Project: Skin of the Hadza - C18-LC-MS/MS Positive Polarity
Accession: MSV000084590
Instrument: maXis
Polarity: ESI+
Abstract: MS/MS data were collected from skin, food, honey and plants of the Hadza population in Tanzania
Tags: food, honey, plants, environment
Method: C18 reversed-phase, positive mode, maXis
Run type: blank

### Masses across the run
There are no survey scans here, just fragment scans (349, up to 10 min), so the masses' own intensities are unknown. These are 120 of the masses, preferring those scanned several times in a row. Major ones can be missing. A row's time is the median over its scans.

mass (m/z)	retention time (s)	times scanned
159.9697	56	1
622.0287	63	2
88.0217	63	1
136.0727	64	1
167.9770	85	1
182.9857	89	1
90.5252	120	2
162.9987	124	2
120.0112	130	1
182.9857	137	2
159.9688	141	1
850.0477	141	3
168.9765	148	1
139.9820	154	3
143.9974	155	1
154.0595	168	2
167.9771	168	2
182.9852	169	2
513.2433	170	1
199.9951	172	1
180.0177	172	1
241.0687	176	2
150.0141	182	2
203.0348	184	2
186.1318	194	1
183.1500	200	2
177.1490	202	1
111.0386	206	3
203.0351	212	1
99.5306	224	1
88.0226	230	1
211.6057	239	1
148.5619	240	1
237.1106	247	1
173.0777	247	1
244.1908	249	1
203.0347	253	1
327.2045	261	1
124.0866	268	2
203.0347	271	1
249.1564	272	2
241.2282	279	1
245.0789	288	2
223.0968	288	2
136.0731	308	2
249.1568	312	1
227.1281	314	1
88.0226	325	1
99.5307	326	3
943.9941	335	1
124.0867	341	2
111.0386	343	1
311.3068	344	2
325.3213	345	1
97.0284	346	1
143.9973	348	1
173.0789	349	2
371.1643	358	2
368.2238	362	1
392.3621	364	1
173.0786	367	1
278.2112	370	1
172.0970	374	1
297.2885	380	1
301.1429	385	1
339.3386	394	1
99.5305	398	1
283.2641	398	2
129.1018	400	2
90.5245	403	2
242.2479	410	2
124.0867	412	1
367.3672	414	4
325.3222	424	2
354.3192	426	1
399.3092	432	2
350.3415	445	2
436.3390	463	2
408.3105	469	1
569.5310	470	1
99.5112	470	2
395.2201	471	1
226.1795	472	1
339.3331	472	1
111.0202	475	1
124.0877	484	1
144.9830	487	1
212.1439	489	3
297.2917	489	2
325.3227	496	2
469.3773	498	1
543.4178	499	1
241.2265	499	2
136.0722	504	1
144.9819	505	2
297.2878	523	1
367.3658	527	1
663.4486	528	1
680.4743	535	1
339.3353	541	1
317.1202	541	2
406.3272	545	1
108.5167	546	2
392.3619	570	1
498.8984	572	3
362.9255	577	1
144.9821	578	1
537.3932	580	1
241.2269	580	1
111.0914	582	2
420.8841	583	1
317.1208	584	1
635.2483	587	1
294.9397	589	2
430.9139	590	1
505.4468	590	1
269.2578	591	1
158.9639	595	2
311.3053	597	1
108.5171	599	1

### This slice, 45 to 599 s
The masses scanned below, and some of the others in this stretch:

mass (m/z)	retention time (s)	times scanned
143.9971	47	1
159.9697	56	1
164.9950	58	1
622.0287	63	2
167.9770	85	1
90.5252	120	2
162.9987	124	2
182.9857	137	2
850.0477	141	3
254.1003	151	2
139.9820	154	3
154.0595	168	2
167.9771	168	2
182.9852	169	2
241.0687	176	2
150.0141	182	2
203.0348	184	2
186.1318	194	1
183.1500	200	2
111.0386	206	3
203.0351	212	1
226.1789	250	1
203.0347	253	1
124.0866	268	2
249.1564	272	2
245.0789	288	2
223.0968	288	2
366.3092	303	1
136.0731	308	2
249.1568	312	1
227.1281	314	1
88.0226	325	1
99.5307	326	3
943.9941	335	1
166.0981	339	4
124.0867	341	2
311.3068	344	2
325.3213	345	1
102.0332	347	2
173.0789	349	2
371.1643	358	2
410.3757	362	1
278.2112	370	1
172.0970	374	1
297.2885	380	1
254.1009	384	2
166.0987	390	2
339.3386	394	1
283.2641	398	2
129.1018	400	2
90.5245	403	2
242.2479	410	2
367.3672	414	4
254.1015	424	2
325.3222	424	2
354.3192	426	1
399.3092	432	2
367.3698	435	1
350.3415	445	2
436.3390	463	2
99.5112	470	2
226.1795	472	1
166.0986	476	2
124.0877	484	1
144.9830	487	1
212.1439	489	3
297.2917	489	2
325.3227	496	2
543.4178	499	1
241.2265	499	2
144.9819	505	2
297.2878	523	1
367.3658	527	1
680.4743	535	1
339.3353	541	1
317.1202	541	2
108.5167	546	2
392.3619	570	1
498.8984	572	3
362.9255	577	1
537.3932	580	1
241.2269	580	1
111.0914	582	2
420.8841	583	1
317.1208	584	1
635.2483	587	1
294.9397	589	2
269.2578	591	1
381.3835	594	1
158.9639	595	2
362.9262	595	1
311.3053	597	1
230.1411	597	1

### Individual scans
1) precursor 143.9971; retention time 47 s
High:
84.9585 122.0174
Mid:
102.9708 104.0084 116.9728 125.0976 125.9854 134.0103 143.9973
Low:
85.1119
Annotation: Losses from the precursor: H2O to 125.9854. No confident formula. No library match.

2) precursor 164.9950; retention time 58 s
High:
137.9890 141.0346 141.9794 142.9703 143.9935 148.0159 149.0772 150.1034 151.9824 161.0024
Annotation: No confident formula. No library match.

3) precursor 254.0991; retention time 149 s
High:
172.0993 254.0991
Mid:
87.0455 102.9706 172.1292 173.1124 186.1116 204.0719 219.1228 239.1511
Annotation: Tentative composition C10H17NNaO5+. This scan alone may not settle the call. Much of the strong signal is not assigned to this ion.

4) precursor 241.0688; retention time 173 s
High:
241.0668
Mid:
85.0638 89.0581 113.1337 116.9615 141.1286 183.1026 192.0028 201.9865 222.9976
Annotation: Tentative composition C9H14NaO6+. This scan alone may not settle the call. Much of the strong signal is not assigned to this ion.

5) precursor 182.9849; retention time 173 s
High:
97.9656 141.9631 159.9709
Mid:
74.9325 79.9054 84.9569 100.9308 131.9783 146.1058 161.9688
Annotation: Reads as inorganic or metal-containing ion. This scan alone may not settle the call. Estimated probability 0.78.

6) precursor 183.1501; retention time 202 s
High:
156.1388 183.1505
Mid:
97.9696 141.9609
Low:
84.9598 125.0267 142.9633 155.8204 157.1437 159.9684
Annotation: Likely formula C10H18N2O ([M+H]+, ion C10H19N2O+). This scan alone may not settle the call. Estimated probability 0.86.
Peak formulas, by exact mass:
183.1505 precursor
156.1388 C9H18NO+ (loss of HCN)

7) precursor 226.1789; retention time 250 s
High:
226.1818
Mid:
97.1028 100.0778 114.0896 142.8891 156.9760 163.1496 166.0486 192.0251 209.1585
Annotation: The ion is C13H24NO2+. This scan alone may not settle the call. Much of the strong signal is not assigned to this ion.

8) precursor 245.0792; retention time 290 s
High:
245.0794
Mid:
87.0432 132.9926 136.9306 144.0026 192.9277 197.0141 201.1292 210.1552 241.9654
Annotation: The ion is C12H14NaO4+. Another ion of the same compound would help confirm this. Much of the strong signal is not assigned to this ion.

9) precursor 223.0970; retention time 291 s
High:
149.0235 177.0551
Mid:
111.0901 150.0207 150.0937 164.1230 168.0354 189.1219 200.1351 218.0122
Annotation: Likely formula C12H14O4 ([M+H]+, ion C12H15O4+). Much of the strong signal is not assigned to this ion.

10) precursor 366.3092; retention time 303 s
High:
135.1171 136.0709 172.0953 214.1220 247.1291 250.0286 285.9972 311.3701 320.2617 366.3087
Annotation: Low-mass fragments fit 135.1171 C10H15+. No confident formula. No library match.

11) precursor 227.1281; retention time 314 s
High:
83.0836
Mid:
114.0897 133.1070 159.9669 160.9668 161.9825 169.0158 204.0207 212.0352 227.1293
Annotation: Tentative composition C12H19O4+. Another ion of the same compound would help confirm this. Much of the strong signal is not assigned to this ion.

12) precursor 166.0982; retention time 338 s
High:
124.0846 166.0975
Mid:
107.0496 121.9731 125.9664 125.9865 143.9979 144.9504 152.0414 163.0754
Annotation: The ion is C8H12N3O+. This scan alone may not settle the call. Much of the strong signal is not assigned to this ion.

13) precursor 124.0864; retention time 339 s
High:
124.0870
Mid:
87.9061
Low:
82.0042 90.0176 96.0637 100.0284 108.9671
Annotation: Tentative composition C6H10N3+. This scan alone may not settle the call.

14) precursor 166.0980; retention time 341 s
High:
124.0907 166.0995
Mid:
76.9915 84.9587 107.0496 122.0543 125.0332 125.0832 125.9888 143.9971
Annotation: The ion is C8H12N3O+. This scan alone may not settle the call. Much of the strong signal is not assigned to this ion.

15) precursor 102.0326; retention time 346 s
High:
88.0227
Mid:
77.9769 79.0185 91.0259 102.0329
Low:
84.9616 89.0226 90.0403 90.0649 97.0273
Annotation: No confident formula. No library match.

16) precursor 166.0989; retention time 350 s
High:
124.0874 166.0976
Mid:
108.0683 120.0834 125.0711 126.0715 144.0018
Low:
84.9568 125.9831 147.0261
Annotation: Tentative composition C8H12N3O+. This scan alone may not settle the call. Estimated probability 0.59.
Peak formulas, by exact mass:
166.0976 precursor
125.0711 C6H9N2O+ (loss of C2H3N)
124.0874 C6H10N3+ (loss of C2H2O)
Possible structures for C8H11N3O [M+H]+ (probability):
N-(4,6-dimethylpyrimidin-2-yl)acetamide, CC(=O)Nc1nc(C)cc(C)n1 0.20
not listed 0.80

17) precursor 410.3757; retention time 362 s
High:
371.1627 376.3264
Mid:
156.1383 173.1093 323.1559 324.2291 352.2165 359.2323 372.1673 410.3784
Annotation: No confident formula. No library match.

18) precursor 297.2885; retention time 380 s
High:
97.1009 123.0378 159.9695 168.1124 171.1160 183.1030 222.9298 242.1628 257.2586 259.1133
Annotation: Low-mass fragments fit 97.1009 C7H13+. No confident formula. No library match.

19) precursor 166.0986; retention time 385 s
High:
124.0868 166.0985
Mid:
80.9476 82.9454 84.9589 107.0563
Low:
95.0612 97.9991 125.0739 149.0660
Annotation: Tentative composition C8H12N3O+. This scan alone may not settle the call.

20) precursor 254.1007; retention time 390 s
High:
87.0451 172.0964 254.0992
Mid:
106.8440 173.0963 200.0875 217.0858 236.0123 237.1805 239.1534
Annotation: Tentative composition C10H17NNaO5+.

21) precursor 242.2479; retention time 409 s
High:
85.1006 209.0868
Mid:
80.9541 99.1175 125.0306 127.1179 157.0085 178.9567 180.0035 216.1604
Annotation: Tentative composition C15H32NO+. Much of the strong signal is not assigned to this ion.

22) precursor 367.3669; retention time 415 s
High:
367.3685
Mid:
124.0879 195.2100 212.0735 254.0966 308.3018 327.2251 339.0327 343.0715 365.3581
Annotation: Tentative composition C23H47N2O+. This scan alone may not settle the call. Much of the strong signal is not assigned to this ion.

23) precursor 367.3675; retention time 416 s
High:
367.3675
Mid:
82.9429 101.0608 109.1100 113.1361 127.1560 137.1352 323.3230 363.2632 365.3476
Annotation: Tentative composition C23H47N2O+. This scan alone may not settle the call. Much of the strong signal is not assigned to this ion.

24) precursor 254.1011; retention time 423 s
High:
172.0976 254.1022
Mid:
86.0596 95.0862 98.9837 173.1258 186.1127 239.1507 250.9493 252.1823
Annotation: Low-mass fragments fit 95.0862 C7H11+, 86.0596 C4H8NO+. No confident formula. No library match.

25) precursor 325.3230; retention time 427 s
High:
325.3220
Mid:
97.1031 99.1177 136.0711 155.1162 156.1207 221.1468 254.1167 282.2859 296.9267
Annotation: Low-mass fragments fit 99.1177 C7H15+. No confident formula. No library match.

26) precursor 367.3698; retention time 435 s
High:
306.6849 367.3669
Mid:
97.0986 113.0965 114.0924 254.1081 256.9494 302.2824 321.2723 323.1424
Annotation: Tentative composition C23H47N2O+. This scan alone may not settle the call. Much of the strong signal is not assigned to this ion.

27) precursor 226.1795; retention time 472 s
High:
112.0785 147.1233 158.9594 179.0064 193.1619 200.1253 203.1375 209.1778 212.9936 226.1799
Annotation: Tentative composition C13H24NO2+. This scan alone may not settle the call. Much of the strong signal is not assigned to this ion.

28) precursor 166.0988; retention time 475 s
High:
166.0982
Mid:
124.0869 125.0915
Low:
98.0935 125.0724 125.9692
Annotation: Tentative composition C8H12N3O+. Estimated probability 0.51.
Peak formulas, by exact mass:
166.0982 precursor
125.0724 C6H9N2O+ (loss of C2H3N)
124.0869 C6H10N3+ (loss of C2H2O)

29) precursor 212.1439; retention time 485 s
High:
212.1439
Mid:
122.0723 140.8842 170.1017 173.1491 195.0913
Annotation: Tentative composition C15H18N+. Much of the strong signal is not assigned to this ion.

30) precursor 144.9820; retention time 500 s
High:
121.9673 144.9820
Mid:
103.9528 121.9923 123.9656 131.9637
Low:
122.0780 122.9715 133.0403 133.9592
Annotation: Reads as inorganic or metal-containing ion. Estimated probability 0.80.

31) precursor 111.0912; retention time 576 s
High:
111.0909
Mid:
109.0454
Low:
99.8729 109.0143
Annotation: Tentative composition C6H11N2+.

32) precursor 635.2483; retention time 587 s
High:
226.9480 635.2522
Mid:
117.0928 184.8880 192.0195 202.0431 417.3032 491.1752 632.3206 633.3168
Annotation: Low-mass fragments fit 117.0928 C6H13O2+. No confident formula. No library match.

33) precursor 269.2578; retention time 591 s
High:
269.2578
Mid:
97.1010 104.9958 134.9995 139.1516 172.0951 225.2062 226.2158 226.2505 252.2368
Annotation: Losses from the precursor: HNCO to 226.2505. Low-mass fragments fit 97.1010 C7H13+. No confident formula. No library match.

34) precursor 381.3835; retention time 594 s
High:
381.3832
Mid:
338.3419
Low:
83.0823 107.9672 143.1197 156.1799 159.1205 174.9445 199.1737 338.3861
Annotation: Low-mass fragments fit 143.1197 C7H15N2O+. No confident formula. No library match.

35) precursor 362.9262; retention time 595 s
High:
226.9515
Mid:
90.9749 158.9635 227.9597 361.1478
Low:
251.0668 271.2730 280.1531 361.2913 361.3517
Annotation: Reads as salt cluster ion. This scan alone may not settle the call. Estimated probability 0.78.

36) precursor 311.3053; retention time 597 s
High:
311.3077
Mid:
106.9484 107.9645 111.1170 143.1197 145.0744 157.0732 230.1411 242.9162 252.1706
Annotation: Low-mass fragments fit 143.1197 C7H15N2O+, 111.1170 C8H15+. No confident formula. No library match.

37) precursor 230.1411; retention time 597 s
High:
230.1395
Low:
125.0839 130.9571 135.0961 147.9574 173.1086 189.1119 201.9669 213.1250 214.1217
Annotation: Tentative composition C12H16N5+. Another ion of the same compound would help confirm this.

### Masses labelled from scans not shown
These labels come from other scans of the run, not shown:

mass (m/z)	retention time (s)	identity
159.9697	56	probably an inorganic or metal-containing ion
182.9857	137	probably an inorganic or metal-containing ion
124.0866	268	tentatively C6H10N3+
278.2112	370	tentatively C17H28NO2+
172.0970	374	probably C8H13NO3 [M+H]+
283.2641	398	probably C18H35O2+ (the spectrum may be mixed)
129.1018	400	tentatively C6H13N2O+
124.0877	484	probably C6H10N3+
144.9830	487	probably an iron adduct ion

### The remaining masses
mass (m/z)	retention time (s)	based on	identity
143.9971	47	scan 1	unlabelled
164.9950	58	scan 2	unlabelled
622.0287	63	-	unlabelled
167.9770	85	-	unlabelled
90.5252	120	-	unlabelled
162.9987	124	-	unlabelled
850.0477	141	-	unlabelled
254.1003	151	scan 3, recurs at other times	tentatively C10H17NNaO5+ (the spectrum may be mixed) (perhaps background, or a peak's tail)
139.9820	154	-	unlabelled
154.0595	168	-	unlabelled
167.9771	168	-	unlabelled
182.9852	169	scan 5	probably an inorganic or metal-containing ion
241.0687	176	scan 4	tentatively C9H14NaO6+ (the spectrum may be mixed)
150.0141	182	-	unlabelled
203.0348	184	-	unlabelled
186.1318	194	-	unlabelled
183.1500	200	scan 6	probably C10H18N2O [M+H]+
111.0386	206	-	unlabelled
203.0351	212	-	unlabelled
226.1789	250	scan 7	probably C13H24NO2+ (the spectrum may be mixed)
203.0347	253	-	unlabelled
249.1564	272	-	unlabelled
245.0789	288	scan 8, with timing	probably [M+Na]+ of the molecule that gives 223.0968 (C12H14O4)
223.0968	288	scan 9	probably C12H14O4 [M+H]+ (the spectrum may be mixed)
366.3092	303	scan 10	unlabelled
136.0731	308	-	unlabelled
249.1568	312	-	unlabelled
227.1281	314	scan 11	tentatively C12H19O4+ (the spectrum may be mixed)
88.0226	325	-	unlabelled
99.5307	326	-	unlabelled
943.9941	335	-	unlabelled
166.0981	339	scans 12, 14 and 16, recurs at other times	probably C8H12N3O+ (the spectrum may be mixed) (perhaps background, or a peak's tail)
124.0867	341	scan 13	tentatively C6H10N3+
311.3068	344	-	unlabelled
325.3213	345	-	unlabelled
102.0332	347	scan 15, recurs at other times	unlabelled (perhaps background, or a peak's tail)
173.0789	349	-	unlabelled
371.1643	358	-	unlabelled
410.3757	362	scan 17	unlabelled
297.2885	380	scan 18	unlabelled
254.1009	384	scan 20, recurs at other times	tentatively C10H17NNaO5+ (perhaps background, or a peak's tail)
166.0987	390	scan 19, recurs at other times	tentatively C8H12N3O+ (perhaps background, or a peak's tail)
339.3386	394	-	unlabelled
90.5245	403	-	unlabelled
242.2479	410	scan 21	tentatively C15H32NO+ (the spectrum may be mixed)
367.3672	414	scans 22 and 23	tentatively C23H47N2O+ (the spectrum may be mixed)
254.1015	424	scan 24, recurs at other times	unlabelled (perhaps background, or a peak's tail)
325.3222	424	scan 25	unlabelled
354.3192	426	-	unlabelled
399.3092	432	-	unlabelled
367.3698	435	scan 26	tentatively C23H47N2O+ (the spectrum may be mixed)
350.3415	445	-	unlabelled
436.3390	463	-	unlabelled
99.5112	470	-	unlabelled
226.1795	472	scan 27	tentatively C13H24NO2+ (the spectrum may be mixed)
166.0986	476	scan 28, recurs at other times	tentatively C8H12N3O+ (perhaps background, or a peak's tail)
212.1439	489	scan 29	tentatively C15H18N+ (the spectrum may be mixed)
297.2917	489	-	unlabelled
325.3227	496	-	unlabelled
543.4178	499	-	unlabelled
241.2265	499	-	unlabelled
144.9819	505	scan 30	probably an inorganic or metal-containing ion
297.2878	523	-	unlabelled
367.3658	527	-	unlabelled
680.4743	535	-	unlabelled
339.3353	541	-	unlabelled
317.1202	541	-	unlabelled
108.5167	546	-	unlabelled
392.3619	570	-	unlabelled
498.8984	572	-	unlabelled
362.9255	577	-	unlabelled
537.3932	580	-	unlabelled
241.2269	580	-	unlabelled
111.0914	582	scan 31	tentatively C6H11N2+
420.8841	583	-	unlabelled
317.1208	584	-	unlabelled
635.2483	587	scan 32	unlabelled
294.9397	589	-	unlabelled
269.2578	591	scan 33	unlabelled
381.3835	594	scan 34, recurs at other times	unlabelled (perhaps background, or a peak's tail)
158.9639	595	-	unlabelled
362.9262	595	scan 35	probably a salt cluster ion
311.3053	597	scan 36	unlabelled
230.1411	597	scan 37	tentatively C12H16N5+

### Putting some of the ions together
- At 288 s, 2 masses probably come from one molecule, C12H14O4: 223.0968 [M+H]+ and 245.0789 [M+Na]+.